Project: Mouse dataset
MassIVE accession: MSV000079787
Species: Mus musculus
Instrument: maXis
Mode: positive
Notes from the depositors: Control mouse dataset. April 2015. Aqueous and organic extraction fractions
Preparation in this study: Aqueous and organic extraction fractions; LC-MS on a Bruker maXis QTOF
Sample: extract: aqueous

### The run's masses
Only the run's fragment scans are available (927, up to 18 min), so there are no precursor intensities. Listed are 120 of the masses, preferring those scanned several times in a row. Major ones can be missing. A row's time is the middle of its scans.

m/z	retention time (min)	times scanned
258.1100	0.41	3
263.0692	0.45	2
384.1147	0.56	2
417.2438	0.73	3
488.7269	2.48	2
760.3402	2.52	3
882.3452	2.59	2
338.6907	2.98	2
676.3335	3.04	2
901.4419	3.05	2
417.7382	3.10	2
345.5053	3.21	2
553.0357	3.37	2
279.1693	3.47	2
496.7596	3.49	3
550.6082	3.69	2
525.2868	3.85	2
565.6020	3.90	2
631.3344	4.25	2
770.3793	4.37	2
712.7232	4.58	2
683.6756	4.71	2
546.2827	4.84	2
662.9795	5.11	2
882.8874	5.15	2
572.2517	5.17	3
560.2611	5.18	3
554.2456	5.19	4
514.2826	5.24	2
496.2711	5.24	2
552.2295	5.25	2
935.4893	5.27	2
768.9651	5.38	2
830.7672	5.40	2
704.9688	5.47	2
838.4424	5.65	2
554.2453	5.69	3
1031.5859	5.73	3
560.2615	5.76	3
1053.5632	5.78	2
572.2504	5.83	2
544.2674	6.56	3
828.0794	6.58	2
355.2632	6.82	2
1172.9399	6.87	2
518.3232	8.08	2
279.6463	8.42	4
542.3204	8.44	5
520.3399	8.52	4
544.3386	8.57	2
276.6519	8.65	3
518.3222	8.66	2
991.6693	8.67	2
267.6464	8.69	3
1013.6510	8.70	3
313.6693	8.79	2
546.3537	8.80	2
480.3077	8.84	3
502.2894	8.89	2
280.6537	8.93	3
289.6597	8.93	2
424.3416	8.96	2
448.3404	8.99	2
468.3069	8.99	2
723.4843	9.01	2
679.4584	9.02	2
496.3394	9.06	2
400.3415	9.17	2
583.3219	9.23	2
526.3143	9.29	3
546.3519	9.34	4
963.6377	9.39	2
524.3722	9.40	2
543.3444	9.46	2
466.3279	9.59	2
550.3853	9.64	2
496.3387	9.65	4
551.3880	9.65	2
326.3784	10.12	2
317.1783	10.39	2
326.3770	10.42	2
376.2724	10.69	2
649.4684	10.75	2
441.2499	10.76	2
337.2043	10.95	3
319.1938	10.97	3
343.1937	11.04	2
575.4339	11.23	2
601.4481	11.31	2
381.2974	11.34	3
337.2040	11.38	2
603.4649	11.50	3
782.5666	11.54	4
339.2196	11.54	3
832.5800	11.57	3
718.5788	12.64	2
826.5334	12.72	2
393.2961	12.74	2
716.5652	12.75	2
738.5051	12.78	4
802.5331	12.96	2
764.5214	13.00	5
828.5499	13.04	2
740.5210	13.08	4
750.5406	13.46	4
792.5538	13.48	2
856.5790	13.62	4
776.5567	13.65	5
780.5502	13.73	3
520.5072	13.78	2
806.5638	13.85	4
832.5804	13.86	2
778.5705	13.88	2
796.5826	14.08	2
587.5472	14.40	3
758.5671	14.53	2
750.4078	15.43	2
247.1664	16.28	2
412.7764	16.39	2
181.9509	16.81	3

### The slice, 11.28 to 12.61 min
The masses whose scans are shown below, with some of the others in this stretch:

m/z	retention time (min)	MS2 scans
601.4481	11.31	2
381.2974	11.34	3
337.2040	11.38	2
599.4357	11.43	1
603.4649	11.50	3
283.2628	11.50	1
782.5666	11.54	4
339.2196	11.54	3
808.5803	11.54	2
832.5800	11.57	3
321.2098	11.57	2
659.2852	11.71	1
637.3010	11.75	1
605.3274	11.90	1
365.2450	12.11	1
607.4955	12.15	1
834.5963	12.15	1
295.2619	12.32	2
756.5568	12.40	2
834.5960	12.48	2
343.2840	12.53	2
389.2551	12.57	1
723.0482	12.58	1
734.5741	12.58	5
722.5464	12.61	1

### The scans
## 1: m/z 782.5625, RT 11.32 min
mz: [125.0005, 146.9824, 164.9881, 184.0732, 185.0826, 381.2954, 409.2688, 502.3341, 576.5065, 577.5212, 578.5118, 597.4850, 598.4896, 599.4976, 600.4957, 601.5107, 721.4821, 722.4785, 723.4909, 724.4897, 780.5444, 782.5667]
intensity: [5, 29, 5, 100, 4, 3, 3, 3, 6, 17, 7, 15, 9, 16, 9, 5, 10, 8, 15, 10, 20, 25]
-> Ion formula probably C44H81NO8P+.
Annotated peaks: 782.5667 precursor; 724.4897 C40H71NO8P+ (C4H10 lost); 723.4909 C41H72O8P+ (C3H9N lost); 600.4957 C38H66NO4+ (C6H15O4P lost); 578.5118 C36H68NO4+; 576.5065 C33H71NO4P+; 184.0732 C5H15NO4P+; 125.0005 C2H6O4P+

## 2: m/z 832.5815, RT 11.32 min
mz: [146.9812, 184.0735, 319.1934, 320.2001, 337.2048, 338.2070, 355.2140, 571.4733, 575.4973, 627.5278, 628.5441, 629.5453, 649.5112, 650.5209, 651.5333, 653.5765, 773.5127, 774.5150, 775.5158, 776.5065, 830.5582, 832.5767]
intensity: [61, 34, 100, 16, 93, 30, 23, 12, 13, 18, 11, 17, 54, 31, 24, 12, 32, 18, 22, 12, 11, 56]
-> Ion formula probably C46H84NNaO8P+. Class: Glycerophospholipids.
Annotated peaks: 832.5767 precursor; 773.5127 C43H75NaO8P+ (C3H9N lost); 146.9812 C2H5NaO4P+

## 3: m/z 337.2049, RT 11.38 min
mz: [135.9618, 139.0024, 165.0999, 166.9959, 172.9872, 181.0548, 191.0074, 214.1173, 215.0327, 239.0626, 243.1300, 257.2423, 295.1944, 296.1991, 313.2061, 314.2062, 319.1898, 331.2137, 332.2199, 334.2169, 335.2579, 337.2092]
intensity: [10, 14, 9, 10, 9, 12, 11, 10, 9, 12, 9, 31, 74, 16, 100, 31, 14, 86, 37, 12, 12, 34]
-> Mass differences fit C2H2O to 295.1944.

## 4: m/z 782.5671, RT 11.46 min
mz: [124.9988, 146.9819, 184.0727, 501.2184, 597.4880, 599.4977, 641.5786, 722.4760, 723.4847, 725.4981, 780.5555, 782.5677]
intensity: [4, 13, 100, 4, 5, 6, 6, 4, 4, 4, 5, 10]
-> Ion formula probably C42H82NNaO8P+.
Annotated peaks: 782.5677 precursor; 146.9819 C2H5NaO4P+

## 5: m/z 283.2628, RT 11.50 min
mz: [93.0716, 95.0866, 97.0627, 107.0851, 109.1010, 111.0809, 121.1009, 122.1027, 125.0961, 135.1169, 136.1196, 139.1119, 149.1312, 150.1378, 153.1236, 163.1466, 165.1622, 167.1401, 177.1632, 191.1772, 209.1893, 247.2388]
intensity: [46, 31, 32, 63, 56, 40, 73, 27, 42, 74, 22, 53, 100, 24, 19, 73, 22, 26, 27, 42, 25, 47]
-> Ion formula probably C18H35O2+. This scan alone may not settle the call.
Annotated peaks: 209.1893 C14H25O+ (C4H10O lost); 165.1622 C12H21+ (C6H14O2 lost); 149.1312 C11H17+; 139.1119 C9H15O+ (C9H20O lost); 135.1169 C10H15+; 125.0961 C8H13O+ (C10H22O lost); 121.1009 C9H13+; 111.0809 C7H11O+ (C11H24O lost); 109.1010 C8H13+ (C10H22O2 lost); 107.0851 C8H11+; 95.0866 C7H11+ (C11H24O2 lost)

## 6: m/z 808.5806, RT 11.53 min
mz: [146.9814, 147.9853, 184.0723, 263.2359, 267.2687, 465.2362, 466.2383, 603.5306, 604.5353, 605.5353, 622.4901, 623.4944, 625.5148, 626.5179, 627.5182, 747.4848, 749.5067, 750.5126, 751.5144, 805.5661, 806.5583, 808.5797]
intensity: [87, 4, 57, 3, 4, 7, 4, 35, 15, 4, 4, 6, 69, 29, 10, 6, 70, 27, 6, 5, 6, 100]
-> C44H84NNaO8P+; most likely C44H84NO8P as [M+Na]+. No structure assigned. This scan alone may not settle the call.
Annotated peaks: 808.5797 precursor; 749.5067 C41H75NaO8P+ (C3H9N lost); 465.2362 C23H39NaO6P+; 267.2687 C18H35O+; 146.9814 C2H5NaO4P+

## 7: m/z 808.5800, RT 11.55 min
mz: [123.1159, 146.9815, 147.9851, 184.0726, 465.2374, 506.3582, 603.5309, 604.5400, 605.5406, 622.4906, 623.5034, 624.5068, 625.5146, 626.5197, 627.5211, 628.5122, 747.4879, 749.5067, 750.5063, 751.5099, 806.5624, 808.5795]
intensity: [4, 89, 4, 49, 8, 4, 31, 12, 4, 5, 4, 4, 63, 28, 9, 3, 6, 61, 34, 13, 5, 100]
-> Likely the lipid PC 36:2 (C44H84NO8P, [M+Na]+). This scan alone may not settle the call.
Annotated peaks: 808.5795 precursor; 750.5063 C40H74NNaO8P+ (C4H10 lost); 749.5067 C41H75NaO8P+ (C3H9N lost); 465.2374 C23H39NaO6P+; 146.9815 C2H5NaO4P+; 123.1159 C9H15+

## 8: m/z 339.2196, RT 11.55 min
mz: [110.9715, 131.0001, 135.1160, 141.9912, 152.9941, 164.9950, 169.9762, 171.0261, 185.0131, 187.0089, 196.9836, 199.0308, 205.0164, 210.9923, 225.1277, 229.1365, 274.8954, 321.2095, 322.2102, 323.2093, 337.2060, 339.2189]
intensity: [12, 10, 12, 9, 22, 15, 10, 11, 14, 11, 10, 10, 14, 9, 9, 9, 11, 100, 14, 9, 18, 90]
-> Mass differences fit H2O to 321.2095.

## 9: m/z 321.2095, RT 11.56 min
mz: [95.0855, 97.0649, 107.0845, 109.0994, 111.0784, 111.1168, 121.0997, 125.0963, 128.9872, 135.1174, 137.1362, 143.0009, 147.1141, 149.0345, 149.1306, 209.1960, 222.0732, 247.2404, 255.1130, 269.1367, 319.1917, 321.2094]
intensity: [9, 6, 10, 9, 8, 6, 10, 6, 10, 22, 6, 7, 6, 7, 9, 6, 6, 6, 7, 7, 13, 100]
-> Low-mass fragments fit 135.1174 C10H15+, 111.1168 C8H15+, 95.0855 C7H11+. Ranked ion formulas (unconfirmed): C16H33O4S+ 0.10.

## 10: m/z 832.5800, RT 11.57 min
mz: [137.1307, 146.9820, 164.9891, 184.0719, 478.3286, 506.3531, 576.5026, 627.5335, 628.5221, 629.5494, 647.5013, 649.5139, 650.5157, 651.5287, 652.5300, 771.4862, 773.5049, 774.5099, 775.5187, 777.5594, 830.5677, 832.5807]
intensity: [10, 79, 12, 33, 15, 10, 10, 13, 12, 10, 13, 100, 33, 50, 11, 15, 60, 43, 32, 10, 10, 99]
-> Ion formula probably C46H84NNaO8P+. Class: Glycerophospholipids.
Annotated peaks: 832.5807 precursor; 775.5187 C43H77NaO8P+ (C3H7N lost); 774.5099 C42H74NNaO8P+ (C4H10 lost); 773.5049 C43H75NaO8P+ (C3H9N lost); 146.9820 C2H5NaO4P+

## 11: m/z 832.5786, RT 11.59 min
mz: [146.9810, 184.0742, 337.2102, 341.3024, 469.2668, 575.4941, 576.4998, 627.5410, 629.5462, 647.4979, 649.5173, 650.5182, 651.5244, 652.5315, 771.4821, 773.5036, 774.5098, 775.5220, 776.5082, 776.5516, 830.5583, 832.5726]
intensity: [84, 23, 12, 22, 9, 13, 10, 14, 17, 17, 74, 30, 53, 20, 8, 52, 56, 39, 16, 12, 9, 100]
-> Mass differences fit C3H9N to 773.5036.

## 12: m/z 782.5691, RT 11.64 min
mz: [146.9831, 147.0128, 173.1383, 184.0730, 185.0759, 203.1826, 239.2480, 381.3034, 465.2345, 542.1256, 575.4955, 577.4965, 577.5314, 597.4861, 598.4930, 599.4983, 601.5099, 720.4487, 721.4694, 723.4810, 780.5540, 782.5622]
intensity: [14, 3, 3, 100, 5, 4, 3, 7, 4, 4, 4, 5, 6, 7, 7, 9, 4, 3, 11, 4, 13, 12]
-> Ion formula probably C44H81NO8P+.
Annotated peaks: 782.5622 precursor; 577.4965 C33H70O5P+; 184.0730 C5H15NO4P+; 146.9831 C4H4O4P+

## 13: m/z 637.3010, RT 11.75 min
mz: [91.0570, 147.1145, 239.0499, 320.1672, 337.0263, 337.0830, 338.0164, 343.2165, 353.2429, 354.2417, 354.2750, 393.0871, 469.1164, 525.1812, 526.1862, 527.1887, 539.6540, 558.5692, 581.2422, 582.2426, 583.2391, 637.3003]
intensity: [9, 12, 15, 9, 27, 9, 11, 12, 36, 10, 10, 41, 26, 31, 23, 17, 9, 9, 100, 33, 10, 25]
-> Ion formula probably C23H46N6NaO13+. This scan alone may not settle the call.
Annotated peaks: 637.3003 precursor; 581.2422 C19H38N6NaO13+ (C4H8 lost); 527.1887 C15H32N6NaO13+ (C8H14 lost); 469.1164 C11H22N6NaO13+ (C12H24 lost)
Ranked candidates for C23H46N6O13 [M+Na]+: Neomycin, NCC1OC(OC2C(CO)OC(OC3C(O)C(N)CC(N)C3OC3OC(CN)C(O)C(O)C3N)C2O)C(N)C(O)C1O (19%); not listed (81%)

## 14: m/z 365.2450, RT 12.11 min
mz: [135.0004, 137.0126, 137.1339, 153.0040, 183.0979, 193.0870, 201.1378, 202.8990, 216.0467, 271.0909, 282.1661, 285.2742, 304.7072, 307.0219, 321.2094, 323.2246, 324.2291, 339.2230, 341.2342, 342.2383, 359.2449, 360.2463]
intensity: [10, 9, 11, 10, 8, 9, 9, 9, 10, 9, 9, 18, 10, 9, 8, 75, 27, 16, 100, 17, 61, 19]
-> Composition C23H34NaO2+; not identified further. This ion alone may not settle the call. Some main peaks are unassigned, so the spectrum may be mixed.

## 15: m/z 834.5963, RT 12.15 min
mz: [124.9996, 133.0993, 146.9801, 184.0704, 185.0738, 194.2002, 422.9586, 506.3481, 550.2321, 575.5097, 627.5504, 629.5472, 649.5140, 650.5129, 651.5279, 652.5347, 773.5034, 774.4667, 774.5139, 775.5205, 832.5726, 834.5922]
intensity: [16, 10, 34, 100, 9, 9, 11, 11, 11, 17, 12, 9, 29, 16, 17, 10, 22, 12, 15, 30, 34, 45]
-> Ion formula probably C48H85NO8P+.

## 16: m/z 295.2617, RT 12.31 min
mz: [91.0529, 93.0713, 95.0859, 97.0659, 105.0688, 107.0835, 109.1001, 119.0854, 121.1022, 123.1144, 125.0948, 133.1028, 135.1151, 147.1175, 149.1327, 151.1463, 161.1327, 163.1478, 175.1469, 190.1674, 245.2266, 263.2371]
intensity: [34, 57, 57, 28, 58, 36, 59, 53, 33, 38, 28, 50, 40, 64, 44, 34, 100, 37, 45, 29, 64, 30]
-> A weak lead: FA 18:2 methyl ester, C19H34O2, [M+H]+.
Annotated peaks: 263.2371 C18H31O+ (CH4O lost); 245.2266 C18H29+; 163.1478 C12H19+ (C7H16O2 lost); 161.1327 C12H17+; 149.1327 C11H17+ (C8H18O2 lost); 147.1175 C11H15+; 125.0948 C8H13O+ (C11H22O lost); 121.1022 C9H13+ (C10H22O2 lost); 119.0854 C9H11+; 109.1001 C8H13+ (C11H22O2 lost); 105.0688 C8H9+; 97.0659 C6H9O+ (C13H26O lost); 95.0859 C7H11+; 91.0529 C7H7+

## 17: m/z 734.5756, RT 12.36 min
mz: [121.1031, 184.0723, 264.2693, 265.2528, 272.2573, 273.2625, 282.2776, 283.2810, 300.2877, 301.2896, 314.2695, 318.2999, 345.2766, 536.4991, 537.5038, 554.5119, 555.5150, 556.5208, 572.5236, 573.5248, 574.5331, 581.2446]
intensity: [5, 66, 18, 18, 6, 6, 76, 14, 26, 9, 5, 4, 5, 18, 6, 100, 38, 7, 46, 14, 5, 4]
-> Mass differences fit C6H10O5 to 572.5236, C6H12O6 to 554.5119.

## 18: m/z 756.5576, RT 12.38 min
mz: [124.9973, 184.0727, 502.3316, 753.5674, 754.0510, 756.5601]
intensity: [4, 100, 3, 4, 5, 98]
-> C42H79NO8P+; most likely C42H78NO8P as [M+H]+. No structure assigned. Class: Glycerophospholipids. This scan alone may not settle the call.
Annotated peaks: 756.5601 precursor; 184.0727 C5H15NO4P+

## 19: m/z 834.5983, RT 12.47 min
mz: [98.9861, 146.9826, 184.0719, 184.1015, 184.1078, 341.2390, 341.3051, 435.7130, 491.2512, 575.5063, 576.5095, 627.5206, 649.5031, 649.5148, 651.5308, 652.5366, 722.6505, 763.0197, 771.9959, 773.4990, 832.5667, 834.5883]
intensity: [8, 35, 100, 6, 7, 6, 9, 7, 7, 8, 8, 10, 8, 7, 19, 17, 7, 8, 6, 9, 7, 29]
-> C48H85NO8P+; most likely C48H84NO8P as [M+H]+. No structure assigned. Class: Glycerophospholipids.
Annotated peaks: 652.5366 C39H75NO4P+ (C9H10O4 lost); 341.3051 C21H41O3+; 184.1078 C6H19NO3P+; 184.0719 C5H15NO4P+; 146.9826 C4H4O4P+

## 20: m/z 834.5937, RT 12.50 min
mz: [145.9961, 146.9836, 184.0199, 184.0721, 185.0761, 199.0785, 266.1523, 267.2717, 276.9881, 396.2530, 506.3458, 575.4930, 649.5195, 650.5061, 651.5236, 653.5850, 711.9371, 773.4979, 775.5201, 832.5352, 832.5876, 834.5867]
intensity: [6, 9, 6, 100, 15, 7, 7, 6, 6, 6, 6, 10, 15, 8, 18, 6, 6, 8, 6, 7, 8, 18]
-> A weak lead: PC 40:6, C48H84NO8P, [M+H]+.
Annotated peaks: 775.5201 C45H76O8P+ (C3H9N lost); 653.5850 C44H77O3+ (C4H8NO5P lost); 184.0721 C5H15NO4P+; 146.9836 C4H4O4P+

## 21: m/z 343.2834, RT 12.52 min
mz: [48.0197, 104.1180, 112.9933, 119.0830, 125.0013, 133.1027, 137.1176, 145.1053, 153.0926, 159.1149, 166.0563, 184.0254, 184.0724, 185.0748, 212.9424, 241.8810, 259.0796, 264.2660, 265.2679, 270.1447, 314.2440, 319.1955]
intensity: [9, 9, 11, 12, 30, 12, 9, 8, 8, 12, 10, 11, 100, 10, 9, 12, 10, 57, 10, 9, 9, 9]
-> Low-mass fragments fit 104.1180 C4H14N3+.

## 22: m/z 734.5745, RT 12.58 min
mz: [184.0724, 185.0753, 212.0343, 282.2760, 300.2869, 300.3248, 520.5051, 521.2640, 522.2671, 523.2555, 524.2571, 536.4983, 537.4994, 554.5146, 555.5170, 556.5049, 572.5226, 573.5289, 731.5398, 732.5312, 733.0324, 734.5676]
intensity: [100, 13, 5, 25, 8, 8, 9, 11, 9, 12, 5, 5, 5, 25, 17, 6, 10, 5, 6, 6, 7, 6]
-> Mass differences fit C6H12O6 to 554.5146. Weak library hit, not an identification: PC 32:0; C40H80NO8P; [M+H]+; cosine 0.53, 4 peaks.

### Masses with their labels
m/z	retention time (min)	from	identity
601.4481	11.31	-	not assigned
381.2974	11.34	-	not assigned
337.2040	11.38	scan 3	not assigned
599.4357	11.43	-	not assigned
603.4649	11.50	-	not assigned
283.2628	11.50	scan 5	tentatively C18H35O2+
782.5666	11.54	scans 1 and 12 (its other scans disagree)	tentatively C44H81NO8P+
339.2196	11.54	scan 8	not assigned
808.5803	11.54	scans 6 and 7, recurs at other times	likely PC 36:2, C44H84NO8P [M+Na]+ (perhaps background, or a peak's tail)
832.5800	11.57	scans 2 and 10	tentatively C46H84NNaO8P+
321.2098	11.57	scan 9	not assigned
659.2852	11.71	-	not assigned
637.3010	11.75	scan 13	tentatively C23H46N6NaO13+
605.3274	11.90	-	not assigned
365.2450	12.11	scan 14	probably C23H34NaO2+ (the spectrum may be mixed)
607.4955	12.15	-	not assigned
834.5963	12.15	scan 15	tentatively C48H85NO8P+
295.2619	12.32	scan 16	tentatively FA 18:2 methyl ester, C19H34O2 [M+H]+
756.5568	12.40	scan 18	probably C42H78NO8P [M+H]+
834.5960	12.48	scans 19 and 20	tentatively PC 40:6, C48H84NO8P [M+H]+
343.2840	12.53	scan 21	not assigned
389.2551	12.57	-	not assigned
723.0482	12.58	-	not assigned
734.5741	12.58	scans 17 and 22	not assigned
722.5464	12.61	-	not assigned